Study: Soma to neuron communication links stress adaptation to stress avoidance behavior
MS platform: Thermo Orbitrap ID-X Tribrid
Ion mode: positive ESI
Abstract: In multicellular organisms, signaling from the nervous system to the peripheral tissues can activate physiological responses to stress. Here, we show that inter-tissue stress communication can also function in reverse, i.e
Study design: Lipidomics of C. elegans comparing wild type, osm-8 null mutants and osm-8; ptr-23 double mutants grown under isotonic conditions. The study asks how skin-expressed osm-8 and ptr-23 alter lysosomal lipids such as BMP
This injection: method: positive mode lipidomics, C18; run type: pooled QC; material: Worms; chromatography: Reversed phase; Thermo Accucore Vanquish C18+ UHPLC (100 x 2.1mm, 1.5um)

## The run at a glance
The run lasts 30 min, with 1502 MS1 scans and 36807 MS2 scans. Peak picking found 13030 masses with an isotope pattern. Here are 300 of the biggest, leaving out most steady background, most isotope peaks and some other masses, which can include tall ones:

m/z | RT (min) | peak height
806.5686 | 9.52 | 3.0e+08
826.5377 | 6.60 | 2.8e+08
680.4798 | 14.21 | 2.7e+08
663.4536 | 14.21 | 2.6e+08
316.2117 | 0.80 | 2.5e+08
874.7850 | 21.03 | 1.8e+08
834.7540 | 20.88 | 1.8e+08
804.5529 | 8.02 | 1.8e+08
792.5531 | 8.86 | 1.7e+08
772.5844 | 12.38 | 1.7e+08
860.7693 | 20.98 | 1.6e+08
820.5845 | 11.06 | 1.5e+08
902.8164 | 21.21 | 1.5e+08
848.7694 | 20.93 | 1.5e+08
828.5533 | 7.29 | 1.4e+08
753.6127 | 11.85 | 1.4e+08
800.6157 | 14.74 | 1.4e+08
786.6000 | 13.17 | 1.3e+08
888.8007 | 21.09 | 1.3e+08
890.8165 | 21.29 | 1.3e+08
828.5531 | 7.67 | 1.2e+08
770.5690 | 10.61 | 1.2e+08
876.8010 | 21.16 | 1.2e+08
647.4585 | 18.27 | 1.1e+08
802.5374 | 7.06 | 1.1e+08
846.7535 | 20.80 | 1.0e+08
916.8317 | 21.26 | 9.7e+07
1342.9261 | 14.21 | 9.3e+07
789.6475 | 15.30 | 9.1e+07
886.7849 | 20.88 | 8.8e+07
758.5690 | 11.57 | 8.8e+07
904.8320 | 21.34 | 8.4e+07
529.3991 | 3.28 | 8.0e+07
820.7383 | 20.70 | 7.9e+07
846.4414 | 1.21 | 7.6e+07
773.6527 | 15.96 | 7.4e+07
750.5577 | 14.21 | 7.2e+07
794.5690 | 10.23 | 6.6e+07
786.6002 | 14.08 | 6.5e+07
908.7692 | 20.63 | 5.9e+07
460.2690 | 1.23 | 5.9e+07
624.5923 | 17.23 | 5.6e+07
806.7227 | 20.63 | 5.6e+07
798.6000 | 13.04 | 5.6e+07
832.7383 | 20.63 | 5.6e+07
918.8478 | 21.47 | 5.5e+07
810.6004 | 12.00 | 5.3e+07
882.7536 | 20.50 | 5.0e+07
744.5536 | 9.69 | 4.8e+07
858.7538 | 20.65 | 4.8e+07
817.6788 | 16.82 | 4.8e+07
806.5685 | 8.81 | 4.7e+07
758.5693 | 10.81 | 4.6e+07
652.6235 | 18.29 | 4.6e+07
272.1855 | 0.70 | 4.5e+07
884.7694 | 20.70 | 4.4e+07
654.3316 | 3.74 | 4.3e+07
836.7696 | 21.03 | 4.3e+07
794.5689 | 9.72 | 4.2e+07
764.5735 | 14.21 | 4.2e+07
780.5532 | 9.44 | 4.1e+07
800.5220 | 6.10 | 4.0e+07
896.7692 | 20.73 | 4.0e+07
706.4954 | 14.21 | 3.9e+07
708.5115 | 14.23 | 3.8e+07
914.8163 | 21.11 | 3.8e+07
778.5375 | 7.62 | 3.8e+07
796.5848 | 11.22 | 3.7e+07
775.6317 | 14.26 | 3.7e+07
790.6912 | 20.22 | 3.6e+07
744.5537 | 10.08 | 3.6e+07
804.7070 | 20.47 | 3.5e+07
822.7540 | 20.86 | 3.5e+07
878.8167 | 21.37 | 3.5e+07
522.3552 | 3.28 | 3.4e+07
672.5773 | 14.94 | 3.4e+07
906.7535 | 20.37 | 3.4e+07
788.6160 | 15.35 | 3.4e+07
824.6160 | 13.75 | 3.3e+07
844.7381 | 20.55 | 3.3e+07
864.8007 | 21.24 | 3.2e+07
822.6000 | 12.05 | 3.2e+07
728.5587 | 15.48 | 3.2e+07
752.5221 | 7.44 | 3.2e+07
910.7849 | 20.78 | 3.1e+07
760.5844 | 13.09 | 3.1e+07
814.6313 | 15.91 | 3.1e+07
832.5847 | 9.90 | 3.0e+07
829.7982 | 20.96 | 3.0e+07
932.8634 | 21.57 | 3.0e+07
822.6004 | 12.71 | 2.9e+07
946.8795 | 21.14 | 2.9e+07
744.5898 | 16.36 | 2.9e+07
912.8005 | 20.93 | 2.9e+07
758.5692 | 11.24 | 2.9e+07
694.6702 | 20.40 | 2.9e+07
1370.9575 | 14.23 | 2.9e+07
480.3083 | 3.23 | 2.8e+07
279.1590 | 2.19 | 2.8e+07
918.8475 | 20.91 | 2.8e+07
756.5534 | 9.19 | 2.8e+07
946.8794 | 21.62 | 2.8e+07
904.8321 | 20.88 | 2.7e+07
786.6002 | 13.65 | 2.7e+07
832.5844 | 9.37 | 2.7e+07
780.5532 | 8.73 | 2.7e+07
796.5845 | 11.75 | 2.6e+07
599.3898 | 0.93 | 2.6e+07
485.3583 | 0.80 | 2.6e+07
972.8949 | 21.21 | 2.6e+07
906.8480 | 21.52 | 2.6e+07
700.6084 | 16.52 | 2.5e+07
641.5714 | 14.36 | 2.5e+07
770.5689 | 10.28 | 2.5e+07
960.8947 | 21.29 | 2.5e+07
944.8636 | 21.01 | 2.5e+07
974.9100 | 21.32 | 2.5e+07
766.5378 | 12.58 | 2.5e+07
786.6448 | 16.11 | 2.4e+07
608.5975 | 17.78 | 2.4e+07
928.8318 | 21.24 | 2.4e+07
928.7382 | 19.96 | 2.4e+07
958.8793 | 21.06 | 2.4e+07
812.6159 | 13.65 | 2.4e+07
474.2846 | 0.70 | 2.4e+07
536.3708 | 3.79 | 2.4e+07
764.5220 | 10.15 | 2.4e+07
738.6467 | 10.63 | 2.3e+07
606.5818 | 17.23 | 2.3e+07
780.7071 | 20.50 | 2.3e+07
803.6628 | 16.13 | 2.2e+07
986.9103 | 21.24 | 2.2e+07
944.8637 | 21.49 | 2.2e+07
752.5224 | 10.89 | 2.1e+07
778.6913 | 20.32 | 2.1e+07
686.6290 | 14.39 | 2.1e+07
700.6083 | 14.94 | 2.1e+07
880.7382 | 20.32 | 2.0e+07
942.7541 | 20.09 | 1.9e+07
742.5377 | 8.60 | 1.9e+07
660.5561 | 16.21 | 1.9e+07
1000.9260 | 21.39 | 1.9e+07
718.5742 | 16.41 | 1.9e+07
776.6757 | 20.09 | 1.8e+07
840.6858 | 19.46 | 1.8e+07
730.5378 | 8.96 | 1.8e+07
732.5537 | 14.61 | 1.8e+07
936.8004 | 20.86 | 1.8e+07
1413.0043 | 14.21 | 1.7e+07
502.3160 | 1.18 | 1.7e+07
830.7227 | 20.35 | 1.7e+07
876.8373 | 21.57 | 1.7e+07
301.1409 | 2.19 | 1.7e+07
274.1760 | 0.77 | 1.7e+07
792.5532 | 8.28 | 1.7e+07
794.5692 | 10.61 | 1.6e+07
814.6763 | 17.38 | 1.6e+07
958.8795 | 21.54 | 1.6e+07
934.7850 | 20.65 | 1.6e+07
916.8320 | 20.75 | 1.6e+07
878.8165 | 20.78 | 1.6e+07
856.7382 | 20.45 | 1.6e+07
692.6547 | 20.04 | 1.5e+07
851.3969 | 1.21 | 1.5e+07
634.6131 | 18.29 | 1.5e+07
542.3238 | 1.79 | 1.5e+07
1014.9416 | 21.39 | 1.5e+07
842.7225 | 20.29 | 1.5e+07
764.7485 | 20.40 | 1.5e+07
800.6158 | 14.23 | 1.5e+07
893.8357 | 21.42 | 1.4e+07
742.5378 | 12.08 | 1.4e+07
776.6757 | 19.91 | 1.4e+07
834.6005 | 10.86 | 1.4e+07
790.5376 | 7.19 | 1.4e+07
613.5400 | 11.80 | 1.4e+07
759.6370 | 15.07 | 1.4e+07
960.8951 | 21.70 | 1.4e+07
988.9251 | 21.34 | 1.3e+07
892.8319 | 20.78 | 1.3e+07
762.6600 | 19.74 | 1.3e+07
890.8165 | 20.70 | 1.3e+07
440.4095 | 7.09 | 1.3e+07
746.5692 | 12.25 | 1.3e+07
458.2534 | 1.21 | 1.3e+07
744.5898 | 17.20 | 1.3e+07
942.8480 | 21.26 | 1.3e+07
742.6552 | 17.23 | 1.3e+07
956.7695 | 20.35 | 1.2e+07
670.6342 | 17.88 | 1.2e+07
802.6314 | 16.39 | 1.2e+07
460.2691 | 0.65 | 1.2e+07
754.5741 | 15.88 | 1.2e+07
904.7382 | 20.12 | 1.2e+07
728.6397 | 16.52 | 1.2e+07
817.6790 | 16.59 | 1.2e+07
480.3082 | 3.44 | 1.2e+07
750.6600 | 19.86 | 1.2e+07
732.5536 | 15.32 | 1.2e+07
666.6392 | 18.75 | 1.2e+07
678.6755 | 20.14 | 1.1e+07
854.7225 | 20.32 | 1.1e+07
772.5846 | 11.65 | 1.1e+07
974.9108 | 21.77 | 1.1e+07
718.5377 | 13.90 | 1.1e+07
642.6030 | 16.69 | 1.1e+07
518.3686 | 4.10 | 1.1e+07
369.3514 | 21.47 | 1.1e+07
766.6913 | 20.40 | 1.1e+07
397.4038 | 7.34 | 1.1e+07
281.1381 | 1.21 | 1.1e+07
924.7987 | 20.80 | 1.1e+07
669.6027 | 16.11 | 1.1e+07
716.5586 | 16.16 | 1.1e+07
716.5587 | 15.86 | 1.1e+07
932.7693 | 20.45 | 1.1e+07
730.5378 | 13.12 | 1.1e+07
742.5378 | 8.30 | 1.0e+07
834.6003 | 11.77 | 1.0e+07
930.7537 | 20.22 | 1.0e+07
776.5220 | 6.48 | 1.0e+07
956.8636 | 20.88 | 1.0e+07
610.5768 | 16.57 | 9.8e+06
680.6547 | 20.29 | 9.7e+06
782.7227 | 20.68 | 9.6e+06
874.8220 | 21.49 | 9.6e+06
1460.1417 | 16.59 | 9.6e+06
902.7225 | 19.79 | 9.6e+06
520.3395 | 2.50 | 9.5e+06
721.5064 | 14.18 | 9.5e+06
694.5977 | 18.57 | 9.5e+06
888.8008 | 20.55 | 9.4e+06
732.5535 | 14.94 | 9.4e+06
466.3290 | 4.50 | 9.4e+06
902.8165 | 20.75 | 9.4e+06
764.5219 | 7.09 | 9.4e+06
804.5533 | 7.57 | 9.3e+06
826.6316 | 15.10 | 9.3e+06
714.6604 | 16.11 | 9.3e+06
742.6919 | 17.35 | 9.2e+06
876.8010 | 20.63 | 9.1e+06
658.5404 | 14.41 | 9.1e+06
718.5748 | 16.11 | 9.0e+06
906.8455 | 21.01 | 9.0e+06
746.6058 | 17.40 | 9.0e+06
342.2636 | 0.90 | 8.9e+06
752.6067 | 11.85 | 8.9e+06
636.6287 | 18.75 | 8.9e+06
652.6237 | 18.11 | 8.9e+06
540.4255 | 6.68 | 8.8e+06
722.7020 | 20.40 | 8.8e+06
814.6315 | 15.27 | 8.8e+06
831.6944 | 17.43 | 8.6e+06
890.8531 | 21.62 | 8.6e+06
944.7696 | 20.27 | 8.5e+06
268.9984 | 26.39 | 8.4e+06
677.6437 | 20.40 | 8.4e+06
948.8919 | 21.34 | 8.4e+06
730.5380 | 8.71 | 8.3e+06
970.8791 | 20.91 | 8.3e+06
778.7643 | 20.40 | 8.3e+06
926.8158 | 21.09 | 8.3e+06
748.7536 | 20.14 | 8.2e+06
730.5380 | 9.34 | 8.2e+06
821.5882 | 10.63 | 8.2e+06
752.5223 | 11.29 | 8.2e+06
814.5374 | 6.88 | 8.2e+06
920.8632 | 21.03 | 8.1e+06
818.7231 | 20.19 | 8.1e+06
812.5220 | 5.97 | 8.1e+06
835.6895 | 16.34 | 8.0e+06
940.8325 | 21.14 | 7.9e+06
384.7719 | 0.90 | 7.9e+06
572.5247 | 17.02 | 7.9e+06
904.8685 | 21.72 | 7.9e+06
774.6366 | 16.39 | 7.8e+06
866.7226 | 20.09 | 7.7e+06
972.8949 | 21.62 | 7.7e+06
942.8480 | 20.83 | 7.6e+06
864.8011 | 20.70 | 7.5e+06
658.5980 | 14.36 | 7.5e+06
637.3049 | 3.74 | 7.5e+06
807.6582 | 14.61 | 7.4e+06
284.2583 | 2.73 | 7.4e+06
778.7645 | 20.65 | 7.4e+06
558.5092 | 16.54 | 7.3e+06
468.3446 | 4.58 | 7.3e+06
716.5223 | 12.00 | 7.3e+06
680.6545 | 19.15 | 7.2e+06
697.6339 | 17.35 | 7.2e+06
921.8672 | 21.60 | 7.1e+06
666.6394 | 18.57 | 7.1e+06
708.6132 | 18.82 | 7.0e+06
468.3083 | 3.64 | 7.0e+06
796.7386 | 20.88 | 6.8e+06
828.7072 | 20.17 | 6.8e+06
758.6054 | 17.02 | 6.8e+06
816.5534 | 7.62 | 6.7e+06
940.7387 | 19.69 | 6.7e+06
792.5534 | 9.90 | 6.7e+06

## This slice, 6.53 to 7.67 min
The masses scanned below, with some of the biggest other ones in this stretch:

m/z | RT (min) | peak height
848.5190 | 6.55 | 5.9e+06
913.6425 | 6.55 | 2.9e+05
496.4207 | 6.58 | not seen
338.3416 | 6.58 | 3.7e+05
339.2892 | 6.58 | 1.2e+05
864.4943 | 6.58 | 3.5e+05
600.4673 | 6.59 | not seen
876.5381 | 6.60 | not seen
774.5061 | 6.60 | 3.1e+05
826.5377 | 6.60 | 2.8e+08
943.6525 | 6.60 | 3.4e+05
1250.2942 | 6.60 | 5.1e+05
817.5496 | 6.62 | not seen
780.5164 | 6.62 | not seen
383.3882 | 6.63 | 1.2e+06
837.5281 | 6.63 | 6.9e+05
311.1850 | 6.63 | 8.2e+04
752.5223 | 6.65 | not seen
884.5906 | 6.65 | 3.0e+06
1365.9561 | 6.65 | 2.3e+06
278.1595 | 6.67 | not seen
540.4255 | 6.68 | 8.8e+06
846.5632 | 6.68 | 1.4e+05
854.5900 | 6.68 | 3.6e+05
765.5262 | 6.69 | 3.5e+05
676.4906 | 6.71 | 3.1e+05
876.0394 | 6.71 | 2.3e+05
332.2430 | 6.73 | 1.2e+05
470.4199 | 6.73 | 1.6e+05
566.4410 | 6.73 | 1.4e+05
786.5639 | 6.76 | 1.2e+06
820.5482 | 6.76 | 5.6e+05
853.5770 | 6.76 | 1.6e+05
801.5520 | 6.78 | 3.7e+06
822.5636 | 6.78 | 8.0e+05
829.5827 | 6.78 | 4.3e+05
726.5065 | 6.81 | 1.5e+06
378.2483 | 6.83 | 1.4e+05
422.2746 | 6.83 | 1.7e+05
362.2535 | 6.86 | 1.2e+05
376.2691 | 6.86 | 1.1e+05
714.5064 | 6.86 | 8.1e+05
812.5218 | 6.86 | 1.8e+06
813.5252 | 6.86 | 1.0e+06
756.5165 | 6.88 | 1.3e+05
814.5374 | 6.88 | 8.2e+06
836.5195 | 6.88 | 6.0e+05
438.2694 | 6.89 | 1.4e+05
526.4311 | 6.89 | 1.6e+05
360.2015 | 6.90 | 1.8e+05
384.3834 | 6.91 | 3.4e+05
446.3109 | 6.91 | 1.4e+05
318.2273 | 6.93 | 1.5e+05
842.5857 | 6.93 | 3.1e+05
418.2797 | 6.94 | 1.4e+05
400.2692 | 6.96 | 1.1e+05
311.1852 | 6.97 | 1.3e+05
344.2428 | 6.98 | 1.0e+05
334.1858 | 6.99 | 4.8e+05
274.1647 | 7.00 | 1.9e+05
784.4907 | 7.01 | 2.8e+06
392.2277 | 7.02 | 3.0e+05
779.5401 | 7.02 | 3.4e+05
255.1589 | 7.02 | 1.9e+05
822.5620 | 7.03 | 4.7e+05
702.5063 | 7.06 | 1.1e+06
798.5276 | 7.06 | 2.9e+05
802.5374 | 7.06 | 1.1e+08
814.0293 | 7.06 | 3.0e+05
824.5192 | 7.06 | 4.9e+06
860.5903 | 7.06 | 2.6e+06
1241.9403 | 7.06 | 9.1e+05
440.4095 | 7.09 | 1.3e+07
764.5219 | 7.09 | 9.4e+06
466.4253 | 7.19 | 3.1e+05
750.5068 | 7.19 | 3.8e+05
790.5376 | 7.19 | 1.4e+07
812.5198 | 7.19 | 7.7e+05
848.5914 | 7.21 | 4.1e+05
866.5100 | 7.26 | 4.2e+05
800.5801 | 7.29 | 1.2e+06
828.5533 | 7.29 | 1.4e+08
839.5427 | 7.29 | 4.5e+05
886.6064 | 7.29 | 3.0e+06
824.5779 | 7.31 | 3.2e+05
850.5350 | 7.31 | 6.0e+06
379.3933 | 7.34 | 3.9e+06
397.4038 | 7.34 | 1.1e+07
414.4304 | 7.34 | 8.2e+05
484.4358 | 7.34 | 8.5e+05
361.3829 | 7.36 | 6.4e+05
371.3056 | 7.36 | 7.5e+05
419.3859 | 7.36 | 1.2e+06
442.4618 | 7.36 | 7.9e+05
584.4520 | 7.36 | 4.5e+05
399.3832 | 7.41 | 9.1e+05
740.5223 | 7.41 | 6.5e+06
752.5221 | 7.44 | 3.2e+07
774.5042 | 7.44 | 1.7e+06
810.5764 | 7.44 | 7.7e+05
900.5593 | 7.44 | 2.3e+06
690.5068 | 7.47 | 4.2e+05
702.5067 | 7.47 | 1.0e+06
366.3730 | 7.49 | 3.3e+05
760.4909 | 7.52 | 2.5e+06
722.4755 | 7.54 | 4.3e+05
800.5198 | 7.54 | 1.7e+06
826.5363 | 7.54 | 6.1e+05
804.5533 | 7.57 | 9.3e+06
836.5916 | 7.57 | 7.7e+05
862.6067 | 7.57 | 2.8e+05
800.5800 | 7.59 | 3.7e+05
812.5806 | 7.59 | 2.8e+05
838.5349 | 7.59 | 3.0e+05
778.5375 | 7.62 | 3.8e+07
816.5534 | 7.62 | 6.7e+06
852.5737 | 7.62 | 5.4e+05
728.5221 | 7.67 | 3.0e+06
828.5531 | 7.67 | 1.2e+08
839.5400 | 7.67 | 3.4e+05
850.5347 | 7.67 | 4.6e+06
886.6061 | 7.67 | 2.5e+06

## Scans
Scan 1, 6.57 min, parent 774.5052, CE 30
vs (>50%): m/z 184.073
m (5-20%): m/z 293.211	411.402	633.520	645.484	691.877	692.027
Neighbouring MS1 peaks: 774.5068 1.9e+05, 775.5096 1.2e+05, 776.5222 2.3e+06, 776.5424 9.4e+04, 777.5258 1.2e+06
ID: Fragments are those of a phosphatidylcholine. Mass fits PC 36:8, C44H72NO8P, as [M+H]+.
Annotated peaks: 293.211 C18H29O3+; 184.073 C5H15NO4P+

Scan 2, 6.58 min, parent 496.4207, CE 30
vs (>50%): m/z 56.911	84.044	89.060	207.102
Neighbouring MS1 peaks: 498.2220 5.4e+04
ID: Tentative composition C26H58NO7+. A better scan would help confirm this.

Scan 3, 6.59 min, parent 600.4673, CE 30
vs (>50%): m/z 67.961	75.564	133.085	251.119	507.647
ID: Tentative composition C30H66NO10+. Much of the strong signal is not assigned to this ion.

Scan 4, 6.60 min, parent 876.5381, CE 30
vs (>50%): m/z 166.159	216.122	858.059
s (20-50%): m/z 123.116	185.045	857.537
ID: Tentative composition C46H80NNaO11P+. This ion alone may not settle the call.

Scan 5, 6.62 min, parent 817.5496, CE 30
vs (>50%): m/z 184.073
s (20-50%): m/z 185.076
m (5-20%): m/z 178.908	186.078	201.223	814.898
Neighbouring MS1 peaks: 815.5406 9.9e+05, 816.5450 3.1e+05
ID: Tentative composition C46H78N2O8P+. This ion alone may not settle the call.
Annotated peaks: 184.073 C5H15NO4P+

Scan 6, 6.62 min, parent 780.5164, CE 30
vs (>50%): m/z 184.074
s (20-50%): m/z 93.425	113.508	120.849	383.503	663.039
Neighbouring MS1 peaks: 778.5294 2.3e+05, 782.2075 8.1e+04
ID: Likely the lipid PS O-37:6 (C43H74NO9P, [M+H]+). Much of the strong signal is not assigned to this ion.

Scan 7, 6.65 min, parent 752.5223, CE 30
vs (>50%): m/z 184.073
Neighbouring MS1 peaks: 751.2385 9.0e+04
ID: Ion formula C42H75NO8P+; adduct and structure open. Class: Glycerophospholipids.
Annotated peaks: 184.073 C5H15NO4P+

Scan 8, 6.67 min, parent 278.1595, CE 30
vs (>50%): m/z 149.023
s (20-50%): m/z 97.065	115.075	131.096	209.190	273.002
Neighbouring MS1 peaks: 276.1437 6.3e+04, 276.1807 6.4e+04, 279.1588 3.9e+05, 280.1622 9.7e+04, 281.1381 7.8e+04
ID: Tentative composition C12H24NO6+. This ion alone may not settle the call.
Annotated peaks: 149.023 C8H5O3+; 115.075 C6H11O2+; 97.065 C6H9O+

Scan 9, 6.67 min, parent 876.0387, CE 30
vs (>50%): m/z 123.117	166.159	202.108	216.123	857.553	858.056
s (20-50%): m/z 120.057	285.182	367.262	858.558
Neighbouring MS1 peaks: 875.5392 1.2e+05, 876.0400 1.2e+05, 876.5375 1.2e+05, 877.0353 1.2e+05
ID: Low-mass fragments fit 166.159 C11H20N+, 123.117 C9H15+. The spectrum may be mixed.

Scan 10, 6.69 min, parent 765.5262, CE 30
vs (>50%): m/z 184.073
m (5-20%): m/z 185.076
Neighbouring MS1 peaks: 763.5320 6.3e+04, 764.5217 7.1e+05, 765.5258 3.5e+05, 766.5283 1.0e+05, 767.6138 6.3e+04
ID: Ion formula C43H75NO8P+; adduct and structure open. The selected precursor is its M+1 isotope peak.

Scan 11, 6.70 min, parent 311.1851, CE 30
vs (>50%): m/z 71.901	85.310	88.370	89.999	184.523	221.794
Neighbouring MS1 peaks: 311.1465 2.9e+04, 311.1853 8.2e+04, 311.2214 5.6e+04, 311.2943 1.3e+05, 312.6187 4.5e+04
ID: Tentative composition C17H27O5+. This ion alone may not settle the call. Much of the strong signal is not assigned to this ion. The spectrum may be mixed.

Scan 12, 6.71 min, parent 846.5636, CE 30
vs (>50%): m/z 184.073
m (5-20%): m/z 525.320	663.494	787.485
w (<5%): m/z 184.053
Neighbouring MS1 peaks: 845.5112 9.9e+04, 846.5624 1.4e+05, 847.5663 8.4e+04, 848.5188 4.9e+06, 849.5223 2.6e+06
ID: Likely the lipid PC 40:8;O (C48H80NO9P, [M+H]+). A better scan would help confirm this.
Annotated peaks: 663.494 C36H72O8P+; 525.320 C32H45O6+; 184.073 C5H15NO4P+

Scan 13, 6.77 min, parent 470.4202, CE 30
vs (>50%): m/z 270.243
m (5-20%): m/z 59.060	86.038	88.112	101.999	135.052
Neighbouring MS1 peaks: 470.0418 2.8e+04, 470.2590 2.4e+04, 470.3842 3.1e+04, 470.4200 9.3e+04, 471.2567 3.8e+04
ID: Tentative composition C28H56NO4+. The spectrum may be mixed.
Annotated peaks: 270.243 C16H32NO2+; 88.112 C5H14N+

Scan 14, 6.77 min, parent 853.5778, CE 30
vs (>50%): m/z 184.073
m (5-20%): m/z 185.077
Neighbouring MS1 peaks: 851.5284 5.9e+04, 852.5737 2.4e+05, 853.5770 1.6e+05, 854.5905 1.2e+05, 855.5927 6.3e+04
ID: Ion formula C47H83NO10P+; adduct and structure open. The selected precursor is its M+1 isotope peak.

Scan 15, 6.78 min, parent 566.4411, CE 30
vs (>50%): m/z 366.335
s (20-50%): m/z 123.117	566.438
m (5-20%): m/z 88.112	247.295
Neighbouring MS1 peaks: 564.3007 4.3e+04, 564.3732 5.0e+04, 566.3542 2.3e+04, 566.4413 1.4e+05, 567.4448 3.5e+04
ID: Tentative composition C33H60NO6+.
Annotated peaks: 566.438 C33H60NO6+ (precursor); 366.335 C23H44NO2+; 123.117 C9H15+; 88.112 C5H14N+

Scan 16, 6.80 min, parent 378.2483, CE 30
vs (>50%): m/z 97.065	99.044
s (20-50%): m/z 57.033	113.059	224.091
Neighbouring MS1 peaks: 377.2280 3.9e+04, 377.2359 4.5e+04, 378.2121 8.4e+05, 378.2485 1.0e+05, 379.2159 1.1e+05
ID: Ion formula C18H36NO7+; adduct and structure open. A better scan would help confirm this. The spectrum may be mixed.
Annotated peaks: 113.059 C6H9O2+; 99.044 C5H7O2+; 97.065 C6H9O+; 57.033 C3H5O+

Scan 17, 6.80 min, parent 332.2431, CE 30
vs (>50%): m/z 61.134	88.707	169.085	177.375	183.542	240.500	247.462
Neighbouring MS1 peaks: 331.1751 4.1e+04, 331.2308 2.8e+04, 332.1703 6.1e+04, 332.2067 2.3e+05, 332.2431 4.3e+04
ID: Tentative composition C17H34NO5+. A better scan would help confirm this. Much of the strong signal is not assigned to this ion. The spectrum may be mixed.

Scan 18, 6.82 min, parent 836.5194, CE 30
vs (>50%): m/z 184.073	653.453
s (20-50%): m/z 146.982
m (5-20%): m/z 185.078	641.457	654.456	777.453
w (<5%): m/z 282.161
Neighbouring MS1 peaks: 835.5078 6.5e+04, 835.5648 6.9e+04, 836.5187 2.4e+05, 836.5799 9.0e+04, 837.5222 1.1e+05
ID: Likely the lipid PC 36:4;O (C44H80NO9P, [M+K]+). This ion alone may not settle the call.

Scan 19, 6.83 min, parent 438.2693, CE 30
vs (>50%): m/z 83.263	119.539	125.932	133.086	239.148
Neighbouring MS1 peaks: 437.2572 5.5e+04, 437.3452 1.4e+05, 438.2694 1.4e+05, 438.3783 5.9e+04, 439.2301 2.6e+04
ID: Tentative composition C20H40NO9+. This ion alone may not settle the call. Much of the strong signal is not assigned to this ion.

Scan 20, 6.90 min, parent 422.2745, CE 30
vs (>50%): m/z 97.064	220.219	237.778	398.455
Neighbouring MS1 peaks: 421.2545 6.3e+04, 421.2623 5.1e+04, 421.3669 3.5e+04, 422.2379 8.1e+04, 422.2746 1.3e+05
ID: Tentative composition C20H40NO8+. This ion alone may not settle the call.
Annotated peaks: 97.064 C6H9O+

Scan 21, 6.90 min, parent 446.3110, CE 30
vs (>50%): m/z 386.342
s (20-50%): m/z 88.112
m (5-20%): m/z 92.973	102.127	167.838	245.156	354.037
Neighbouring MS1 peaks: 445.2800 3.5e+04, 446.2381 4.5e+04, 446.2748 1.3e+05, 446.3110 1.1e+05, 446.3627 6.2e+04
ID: Low-mass fragments fit 102.127 C6H16N+, 88.112 C5H14N+. The spectrum may be mixed.

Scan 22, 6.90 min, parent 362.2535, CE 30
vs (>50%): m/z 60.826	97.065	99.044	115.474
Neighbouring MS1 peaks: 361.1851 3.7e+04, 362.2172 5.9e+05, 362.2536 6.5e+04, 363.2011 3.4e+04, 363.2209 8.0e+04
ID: Tentative composition C18H36NO6+. The spectrum may be mixed.
Annotated peaks: 99.044 C5H7O2+; 97.065 C6H9O+

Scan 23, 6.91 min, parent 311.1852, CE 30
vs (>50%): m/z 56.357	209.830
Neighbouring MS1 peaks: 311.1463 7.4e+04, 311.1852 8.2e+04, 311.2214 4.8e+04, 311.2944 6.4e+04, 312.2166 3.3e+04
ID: Tentative composition C17H27O5+. This ion alone may not settle the call. Much of the strong signal is not assigned to this ion. The spectrum may be mixed.

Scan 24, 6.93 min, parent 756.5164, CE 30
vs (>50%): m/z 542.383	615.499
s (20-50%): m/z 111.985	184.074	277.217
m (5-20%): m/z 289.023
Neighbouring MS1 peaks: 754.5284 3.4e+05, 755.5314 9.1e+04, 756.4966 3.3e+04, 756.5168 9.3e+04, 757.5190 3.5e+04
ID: Ion formula C41H75NO9P+; adduct and structure open.

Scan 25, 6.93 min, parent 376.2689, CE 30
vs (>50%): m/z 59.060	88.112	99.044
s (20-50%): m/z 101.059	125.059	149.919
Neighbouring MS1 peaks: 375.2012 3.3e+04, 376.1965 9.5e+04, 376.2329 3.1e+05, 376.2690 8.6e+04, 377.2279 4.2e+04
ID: Tentative composition C19H38NO6+. A better scan would help confirm this. The spectrum may be mixed.
Annotated peaks: 125.059 C7H9O2+; 101.059 C5H9O2+; 99.044 C5H7O2+; 88.112 C5H14N+

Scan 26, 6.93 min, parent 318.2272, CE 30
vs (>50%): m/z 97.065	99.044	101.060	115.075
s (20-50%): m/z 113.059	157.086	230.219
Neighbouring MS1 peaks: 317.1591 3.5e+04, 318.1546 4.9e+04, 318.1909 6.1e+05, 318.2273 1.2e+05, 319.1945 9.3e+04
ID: Tentative composition C16H32NO5+. The spectrum may be mixed.
Annotated peaks: 157.086 C8H13O3+; 115.075 C6H11O2+; 113.059 C6H9O2+; 101.060 C5H9O2+; 99.044 C5H7O2+; 97.065 C6H9O+

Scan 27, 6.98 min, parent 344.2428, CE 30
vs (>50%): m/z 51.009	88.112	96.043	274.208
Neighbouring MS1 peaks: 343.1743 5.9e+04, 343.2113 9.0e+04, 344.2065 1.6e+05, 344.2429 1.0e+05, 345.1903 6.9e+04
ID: Tentative composition C18H34NO5+. A better scan would help confirm this. The spectrum may be mixed.

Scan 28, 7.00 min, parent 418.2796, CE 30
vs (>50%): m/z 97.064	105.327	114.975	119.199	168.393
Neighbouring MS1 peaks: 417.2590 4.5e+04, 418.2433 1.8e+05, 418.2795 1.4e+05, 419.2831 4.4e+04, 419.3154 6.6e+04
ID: Tentative composition C21H40NO7+. A better scan would help confirm this. Much of the strong signal is not assigned to this ion. The spectrum may be mixed.

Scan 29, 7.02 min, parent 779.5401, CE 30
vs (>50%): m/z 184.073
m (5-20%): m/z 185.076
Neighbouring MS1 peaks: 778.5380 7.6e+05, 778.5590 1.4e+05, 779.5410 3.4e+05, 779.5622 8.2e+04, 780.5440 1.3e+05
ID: Likely the lipid PC 36:6 (C44H76NO8P, [M+H]+). The selected precursor is its M+1 isotope peak.

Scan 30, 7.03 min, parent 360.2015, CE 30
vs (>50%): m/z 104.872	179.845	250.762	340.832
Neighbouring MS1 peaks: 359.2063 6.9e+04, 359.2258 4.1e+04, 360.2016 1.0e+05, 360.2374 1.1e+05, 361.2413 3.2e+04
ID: Tentative composition C17H30NO7+. This ion alone may not settle the call. Much of the strong signal is not assigned to this ion. The spectrum may be mixed.

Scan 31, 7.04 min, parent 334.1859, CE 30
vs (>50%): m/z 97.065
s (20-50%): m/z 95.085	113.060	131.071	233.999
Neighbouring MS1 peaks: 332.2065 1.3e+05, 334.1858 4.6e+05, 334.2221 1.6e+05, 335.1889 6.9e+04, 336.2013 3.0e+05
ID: Tentative composition C15H28NO7+.
Annotated peaks: 131.071 C6H11O3+; 113.060 C6H9O2+; 97.065 C6H9O+; 95.085 C7H11+

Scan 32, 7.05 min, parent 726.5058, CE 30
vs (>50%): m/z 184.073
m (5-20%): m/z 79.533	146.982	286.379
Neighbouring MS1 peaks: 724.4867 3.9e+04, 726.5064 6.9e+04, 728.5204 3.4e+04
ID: Likely formula C40H72NO8P ([M+H]+, ion C40H73NO8P+). Class: Glycerophospholipids.
Annotated peaks: 184.073 C5H15NO4P+

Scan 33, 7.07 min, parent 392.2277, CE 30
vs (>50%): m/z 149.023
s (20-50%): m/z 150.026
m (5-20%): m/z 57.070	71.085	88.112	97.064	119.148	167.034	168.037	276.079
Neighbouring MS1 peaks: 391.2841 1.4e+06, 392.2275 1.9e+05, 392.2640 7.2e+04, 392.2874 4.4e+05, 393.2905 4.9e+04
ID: Tentative composition C18H34NO8+. This spectrum alone may not be enough to confirm it. The spectrum may be mixed.
Annotated peaks: 167.034 C8H7O4+; 149.023 C8H5O3+; 97.064 C6H9O+; 71.085 C5H11+; 57.070 C4H9+

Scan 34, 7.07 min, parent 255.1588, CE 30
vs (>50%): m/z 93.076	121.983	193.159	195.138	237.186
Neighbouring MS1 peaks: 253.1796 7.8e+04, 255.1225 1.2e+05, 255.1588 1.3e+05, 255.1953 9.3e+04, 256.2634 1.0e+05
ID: Tentative composition C14H23O4+. A better scan would help confirm this. Much of the strong signal is not assigned to this ion. The spectrum may be mixed.

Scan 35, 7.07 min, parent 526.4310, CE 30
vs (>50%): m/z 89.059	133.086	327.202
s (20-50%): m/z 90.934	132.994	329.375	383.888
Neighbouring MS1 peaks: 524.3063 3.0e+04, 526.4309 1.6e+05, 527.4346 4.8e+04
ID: Likely formula C27H56O8 ([M+NH4]+, ion C27H60NO8+). Class: Organooxygen compounds.
Ranked candidates for C27H56O8 [M+NH4]+: CCCCCCCCCCCCCOCCOCCOCCOCCOCCOCCOCCO 0.18; CC(C)CCCCCCCCCCOCCOCCOCCOCCOCCOCCOCCO 0.04; CCCCCCCCCCCC(C)OCCOCCOCCOCCOCCOCCOCCO (in silico) 0.03; none of these 0.75

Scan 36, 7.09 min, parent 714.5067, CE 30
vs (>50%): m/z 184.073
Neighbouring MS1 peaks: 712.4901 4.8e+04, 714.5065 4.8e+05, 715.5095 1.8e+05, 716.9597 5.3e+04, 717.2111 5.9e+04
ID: Tentative composition C39H73NO8P+. Class: Glycerophospholipids.
Annotated peaks: 184.073 C5H15NO4P+

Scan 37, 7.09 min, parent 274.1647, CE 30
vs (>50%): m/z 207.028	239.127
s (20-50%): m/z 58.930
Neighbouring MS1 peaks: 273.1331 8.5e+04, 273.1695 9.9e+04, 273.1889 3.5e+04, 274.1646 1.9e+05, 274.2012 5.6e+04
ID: Tentative composition C13H24NO5+. A better scan would help confirm this.
Annotated peaks: 239.127 C13H19O4+ loss of H2O + NH3
Ranked candidates for C13H20O5 [M+NH4]+: Hexylaconitic acid A, CCCCCCC(C(=O)O)=C(CC(=O)O)C(C)=O 0.04; CC12CCCC(OC=O)C1(O)CC(C(=O)O)CC2 0.03; none of these 0.93

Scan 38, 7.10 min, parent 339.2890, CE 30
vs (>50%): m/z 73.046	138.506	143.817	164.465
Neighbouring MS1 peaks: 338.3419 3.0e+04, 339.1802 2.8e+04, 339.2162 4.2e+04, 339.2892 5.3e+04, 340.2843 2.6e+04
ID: Tentative composition C21H39O3+. May be an in-source fragment. Much of the strong signal is not assigned to this ion. The spectrum may be mixed.

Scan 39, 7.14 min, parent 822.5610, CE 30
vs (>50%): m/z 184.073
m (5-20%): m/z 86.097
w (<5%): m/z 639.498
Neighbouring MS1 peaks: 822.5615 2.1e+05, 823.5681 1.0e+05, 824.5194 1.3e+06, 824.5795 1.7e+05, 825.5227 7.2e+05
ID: Tentative composition C44H82NNaO9P+. Class: Glycerophospholipids. This ion alone may not settle the call.
Annotated peaks: 639.498 C41H67O5+; 86.097 C5H12N+

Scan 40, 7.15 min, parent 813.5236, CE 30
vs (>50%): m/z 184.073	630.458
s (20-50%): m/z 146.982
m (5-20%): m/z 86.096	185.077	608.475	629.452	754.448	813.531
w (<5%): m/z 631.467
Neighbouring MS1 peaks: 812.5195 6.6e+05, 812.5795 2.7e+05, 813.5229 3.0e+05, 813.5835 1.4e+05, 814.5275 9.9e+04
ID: Ion formula C45H76NNaO8P+; adduct and structure open. The selected precursor is its M+1 isotope peak.

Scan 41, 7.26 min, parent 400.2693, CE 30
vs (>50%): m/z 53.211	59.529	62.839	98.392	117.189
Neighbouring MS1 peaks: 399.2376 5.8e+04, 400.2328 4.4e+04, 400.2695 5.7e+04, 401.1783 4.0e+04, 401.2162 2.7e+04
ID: Tentative composition C21H38NO6+. A better scan would help confirm this. Much of the strong signal is not assigned to this ion.

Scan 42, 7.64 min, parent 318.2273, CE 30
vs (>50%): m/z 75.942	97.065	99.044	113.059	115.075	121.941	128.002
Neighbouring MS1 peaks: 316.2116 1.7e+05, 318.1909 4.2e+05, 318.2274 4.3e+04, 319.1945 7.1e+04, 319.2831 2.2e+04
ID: Tentative composition C16H32NO5+. The spectrum may be mixed.
Annotated peaks: 115.075 C6H11O2+; 113.059 C6H9O2+; 99.044 C5H7O2+; 97.065 C6H9O+

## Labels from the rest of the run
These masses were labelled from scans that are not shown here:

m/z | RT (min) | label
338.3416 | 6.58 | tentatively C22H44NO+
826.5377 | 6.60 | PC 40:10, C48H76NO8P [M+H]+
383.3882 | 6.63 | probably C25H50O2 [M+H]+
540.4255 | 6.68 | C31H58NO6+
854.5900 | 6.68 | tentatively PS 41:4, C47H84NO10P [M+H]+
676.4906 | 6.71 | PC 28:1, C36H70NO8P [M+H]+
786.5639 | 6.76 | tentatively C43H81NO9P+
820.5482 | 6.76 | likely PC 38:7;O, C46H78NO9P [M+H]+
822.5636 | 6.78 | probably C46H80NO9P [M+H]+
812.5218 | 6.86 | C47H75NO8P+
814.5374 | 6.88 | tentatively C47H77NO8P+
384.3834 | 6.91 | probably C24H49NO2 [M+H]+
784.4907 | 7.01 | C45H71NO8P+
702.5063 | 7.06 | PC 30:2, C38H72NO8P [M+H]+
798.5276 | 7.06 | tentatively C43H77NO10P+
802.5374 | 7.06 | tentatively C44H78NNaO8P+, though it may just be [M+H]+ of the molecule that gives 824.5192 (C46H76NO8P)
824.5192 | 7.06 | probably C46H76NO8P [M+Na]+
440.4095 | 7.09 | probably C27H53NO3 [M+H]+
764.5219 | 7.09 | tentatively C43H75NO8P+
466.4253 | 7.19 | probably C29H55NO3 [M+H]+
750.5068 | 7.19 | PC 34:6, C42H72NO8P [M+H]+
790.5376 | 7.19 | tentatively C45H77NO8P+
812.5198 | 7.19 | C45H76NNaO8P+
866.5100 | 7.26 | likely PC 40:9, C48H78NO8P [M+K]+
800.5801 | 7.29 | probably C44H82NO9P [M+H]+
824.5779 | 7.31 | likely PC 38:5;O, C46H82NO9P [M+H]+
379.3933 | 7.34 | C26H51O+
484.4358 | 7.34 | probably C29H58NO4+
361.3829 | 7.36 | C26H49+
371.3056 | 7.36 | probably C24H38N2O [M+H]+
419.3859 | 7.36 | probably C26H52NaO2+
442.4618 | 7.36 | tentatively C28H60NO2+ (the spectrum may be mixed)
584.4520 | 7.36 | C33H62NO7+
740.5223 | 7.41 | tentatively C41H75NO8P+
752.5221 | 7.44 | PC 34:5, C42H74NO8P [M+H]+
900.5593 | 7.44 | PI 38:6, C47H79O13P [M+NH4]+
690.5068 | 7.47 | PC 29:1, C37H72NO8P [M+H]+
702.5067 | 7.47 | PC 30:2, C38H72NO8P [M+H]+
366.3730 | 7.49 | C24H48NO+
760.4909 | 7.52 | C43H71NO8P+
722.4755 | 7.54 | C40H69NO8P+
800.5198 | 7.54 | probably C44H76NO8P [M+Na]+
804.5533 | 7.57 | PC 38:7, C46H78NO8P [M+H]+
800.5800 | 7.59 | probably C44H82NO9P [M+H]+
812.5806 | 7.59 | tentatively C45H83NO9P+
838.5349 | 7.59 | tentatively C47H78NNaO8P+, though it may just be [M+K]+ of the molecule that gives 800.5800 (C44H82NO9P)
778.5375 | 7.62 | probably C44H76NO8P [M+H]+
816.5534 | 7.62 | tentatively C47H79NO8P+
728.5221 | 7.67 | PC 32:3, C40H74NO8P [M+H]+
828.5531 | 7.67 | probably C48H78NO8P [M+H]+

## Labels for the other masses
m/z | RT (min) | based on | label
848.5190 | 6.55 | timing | probably [M+Na]+ of the molecule that gives 826.5377 (PC 40:10)
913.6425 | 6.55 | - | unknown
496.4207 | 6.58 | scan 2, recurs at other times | tentatively C26H58NO7+ (not in the survey scan, so doubtful) (perhaps background, or a peak's tail)
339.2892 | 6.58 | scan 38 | tentatively C21H39O3+ (the spectrum may be mixed)
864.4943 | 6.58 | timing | probably [M+K]+ of the molecule that gives 826.5377 (PC 40:10)
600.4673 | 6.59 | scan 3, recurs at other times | tentatively C30H66NO10+ (the spectrum may be mixed) (not in the survey scan, so doubtful) (perhaps background, or a peak's tail)
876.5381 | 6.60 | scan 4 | tentatively C46H80NNaO11P+ (not in the survey scan, so doubtful)
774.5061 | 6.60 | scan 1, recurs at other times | PC 36:8, C44H72NO8P [M+H]+ (perhaps background, or a peak's tail)
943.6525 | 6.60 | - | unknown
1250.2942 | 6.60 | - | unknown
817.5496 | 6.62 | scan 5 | tentatively C46H78N2O8P+ (not in the survey scan, so doubtful)
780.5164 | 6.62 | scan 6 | likely PS O-37:6, C43H74NO9P [M+H]+ (the spectrum may be mixed) (not in the survey scan, so doubtful)
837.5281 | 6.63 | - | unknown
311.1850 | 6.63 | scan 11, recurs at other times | tentatively C17H27O5+ (the spectrum may be mixed) (perhaps background, or a peak's tail)
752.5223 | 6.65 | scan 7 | C42H75NO8P+ (not in the survey scan, so doubtful)
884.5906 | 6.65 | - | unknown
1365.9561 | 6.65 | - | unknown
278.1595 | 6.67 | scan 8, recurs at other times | tentatively C12H24NO6+ (not in the survey scan, so doubtful) (perhaps background, or a peak's tail)
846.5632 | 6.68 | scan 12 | likely PC 40:8;O, C48H80NO9P [M+H]+
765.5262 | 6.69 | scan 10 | perhaps an isotope peak of C43H75NO8P+
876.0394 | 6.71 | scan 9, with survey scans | probably an isotope peak of 875.5378
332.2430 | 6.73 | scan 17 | tentatively C17H34NO5+ (the spectrum may be mixed)
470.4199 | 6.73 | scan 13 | tentatively C28H56NO4+ (the spectrum may be mixed)
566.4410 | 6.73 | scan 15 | tentatively C33H60NO6+
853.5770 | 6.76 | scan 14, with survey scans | probably an isotope peak of 852.5737
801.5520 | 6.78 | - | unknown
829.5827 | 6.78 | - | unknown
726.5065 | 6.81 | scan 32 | probably C40H72NO8P [M+H]+
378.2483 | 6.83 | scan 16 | probably C18H36NO7+ (the spectrum may be mixed)
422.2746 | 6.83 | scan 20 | tentatively C20H40NO8+
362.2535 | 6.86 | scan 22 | tentatively C18H36NO6+ (the spectrum may be mixed)
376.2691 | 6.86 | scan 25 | tentatively C19H38NO6+ (the spectrum may be mixed)
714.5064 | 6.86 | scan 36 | tentatively C39H73NO8P+
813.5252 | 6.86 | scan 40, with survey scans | probably an isotope peak of 812.5218
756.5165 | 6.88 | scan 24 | probably C41H75NO9P+
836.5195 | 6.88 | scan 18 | likely PC 36:4;O, C44H80NO9P [M+K]+
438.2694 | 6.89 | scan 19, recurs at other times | tentatively C20H40NO9+ (the spectrum may be mixed) (perhaps background, or a peak's tail)
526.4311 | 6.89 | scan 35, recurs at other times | probably C27H56O8 [M+NH4]+ (perhaps background, or a peak's tail)
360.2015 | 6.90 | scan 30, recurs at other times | tentatively C17H30NO7+ (the spectrum may be mixed) (perhaps background, or a peak's tail)
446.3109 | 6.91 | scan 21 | unknown
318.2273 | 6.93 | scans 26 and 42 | tentatively C16H32NO5+ (the spectrum may be mixed)
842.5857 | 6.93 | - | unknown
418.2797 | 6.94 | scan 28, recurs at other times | tentatively C21H40NO7+ (the spectrum may be mixed) (perhaps background, or a peak's tail)
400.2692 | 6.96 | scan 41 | tentatively C21H38NO6+ (the spectrum may be mixed)
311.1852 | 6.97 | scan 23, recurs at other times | tentatively C17H27O5+ (the spectrum may be mixed) (perhaps background, or a peak's tail)
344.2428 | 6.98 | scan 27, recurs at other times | tentatively C18H34NO5+ (the spectrum may be mixed) (perhaps background, or a peak's tail)
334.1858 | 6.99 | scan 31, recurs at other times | tentatively C15H28NO7+ (perhaps background, or a peak's tail)
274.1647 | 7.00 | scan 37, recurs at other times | tentatively C13H24NO5+ (perhaps background, or a peak's tail)
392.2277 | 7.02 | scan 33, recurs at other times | tentatively C18H34NO8+ (the spectrum may be mixed) (perhaps background, or a peak's tail)
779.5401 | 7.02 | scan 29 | perhaps an isotope peak of C44H77NO8P+
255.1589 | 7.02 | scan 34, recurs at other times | tentatively C14H23O4+ (the spectrum may be mixed) (perhaps background, or a peak's tail)
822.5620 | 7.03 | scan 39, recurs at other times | tentatively C44H82NNaO9P+ (perhaps background, or a peak's tail)
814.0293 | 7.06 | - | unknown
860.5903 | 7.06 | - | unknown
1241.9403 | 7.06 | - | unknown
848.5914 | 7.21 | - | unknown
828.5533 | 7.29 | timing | probably [M+H]+ of the molecule that gives 866.5100 (likely PC 40:9)
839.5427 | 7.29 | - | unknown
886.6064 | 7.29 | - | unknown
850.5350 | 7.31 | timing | probably [M+Na]+ of the molecule that gives 866.5100 (likely PC 40:9)
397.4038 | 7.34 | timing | probably [M+H]+ of the molecule that gives 419.3859 (C26H52O2)
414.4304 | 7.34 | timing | probably [M+NH4]+ of the molecule that gives 419.3859 (C26H52O2)
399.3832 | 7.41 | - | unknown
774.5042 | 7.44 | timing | probably [M+Na]+ of the molecule that gives 752.5221 (PC 34:5)
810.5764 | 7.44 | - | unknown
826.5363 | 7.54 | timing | probably [M+Na]+ of the molecule that gives 804.5533 (PC 38:7)
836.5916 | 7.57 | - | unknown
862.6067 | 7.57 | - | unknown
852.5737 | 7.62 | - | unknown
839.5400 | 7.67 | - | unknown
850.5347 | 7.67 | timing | probably [M+Na]+ of the molecule that gives 828.5531 (C48H78NO8P)
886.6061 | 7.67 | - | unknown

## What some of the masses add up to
- At 6.60 min, 3 masses probably come from one molecule, PC 40:10 (C48H76NO8P): 826.5377 [M+H]+, 848.5190 [M+Na]+ and 864.4943 [M+K]+.
- At 7.26 min, 3 masses probably come from one molecule, likely PC 40:9 (C48H78NO8P): 866.5100 [M+K]+, 828.5533 [M+H]+ and 850.5350 [M+Na]+.
- At 7.36 min, 3 masses probably come from one molecule, C26H52O2: 419.3859 [M+Na]+, 397.4038 [M+H]+ and 414.4304 [M+NH4]+.
- At 7.44 min, 2 masses probably come from one molecule, PC 34:5 (C42H74NO8P): 752.5221 [M+H]+ and 774.5042 [M+Na]+.
- At 7.57 min, 2 masses probably come from one molecule, PC 38:7 (C46H78NO8P): 804.5533 [M+H]+ and 826.5363 [M+Na]+.
- At 7.67 min, 2 masses probably come from one molecule, C48H78NO8P: 828.5531 [M+H]+ and 850.5347 [M+Na]+.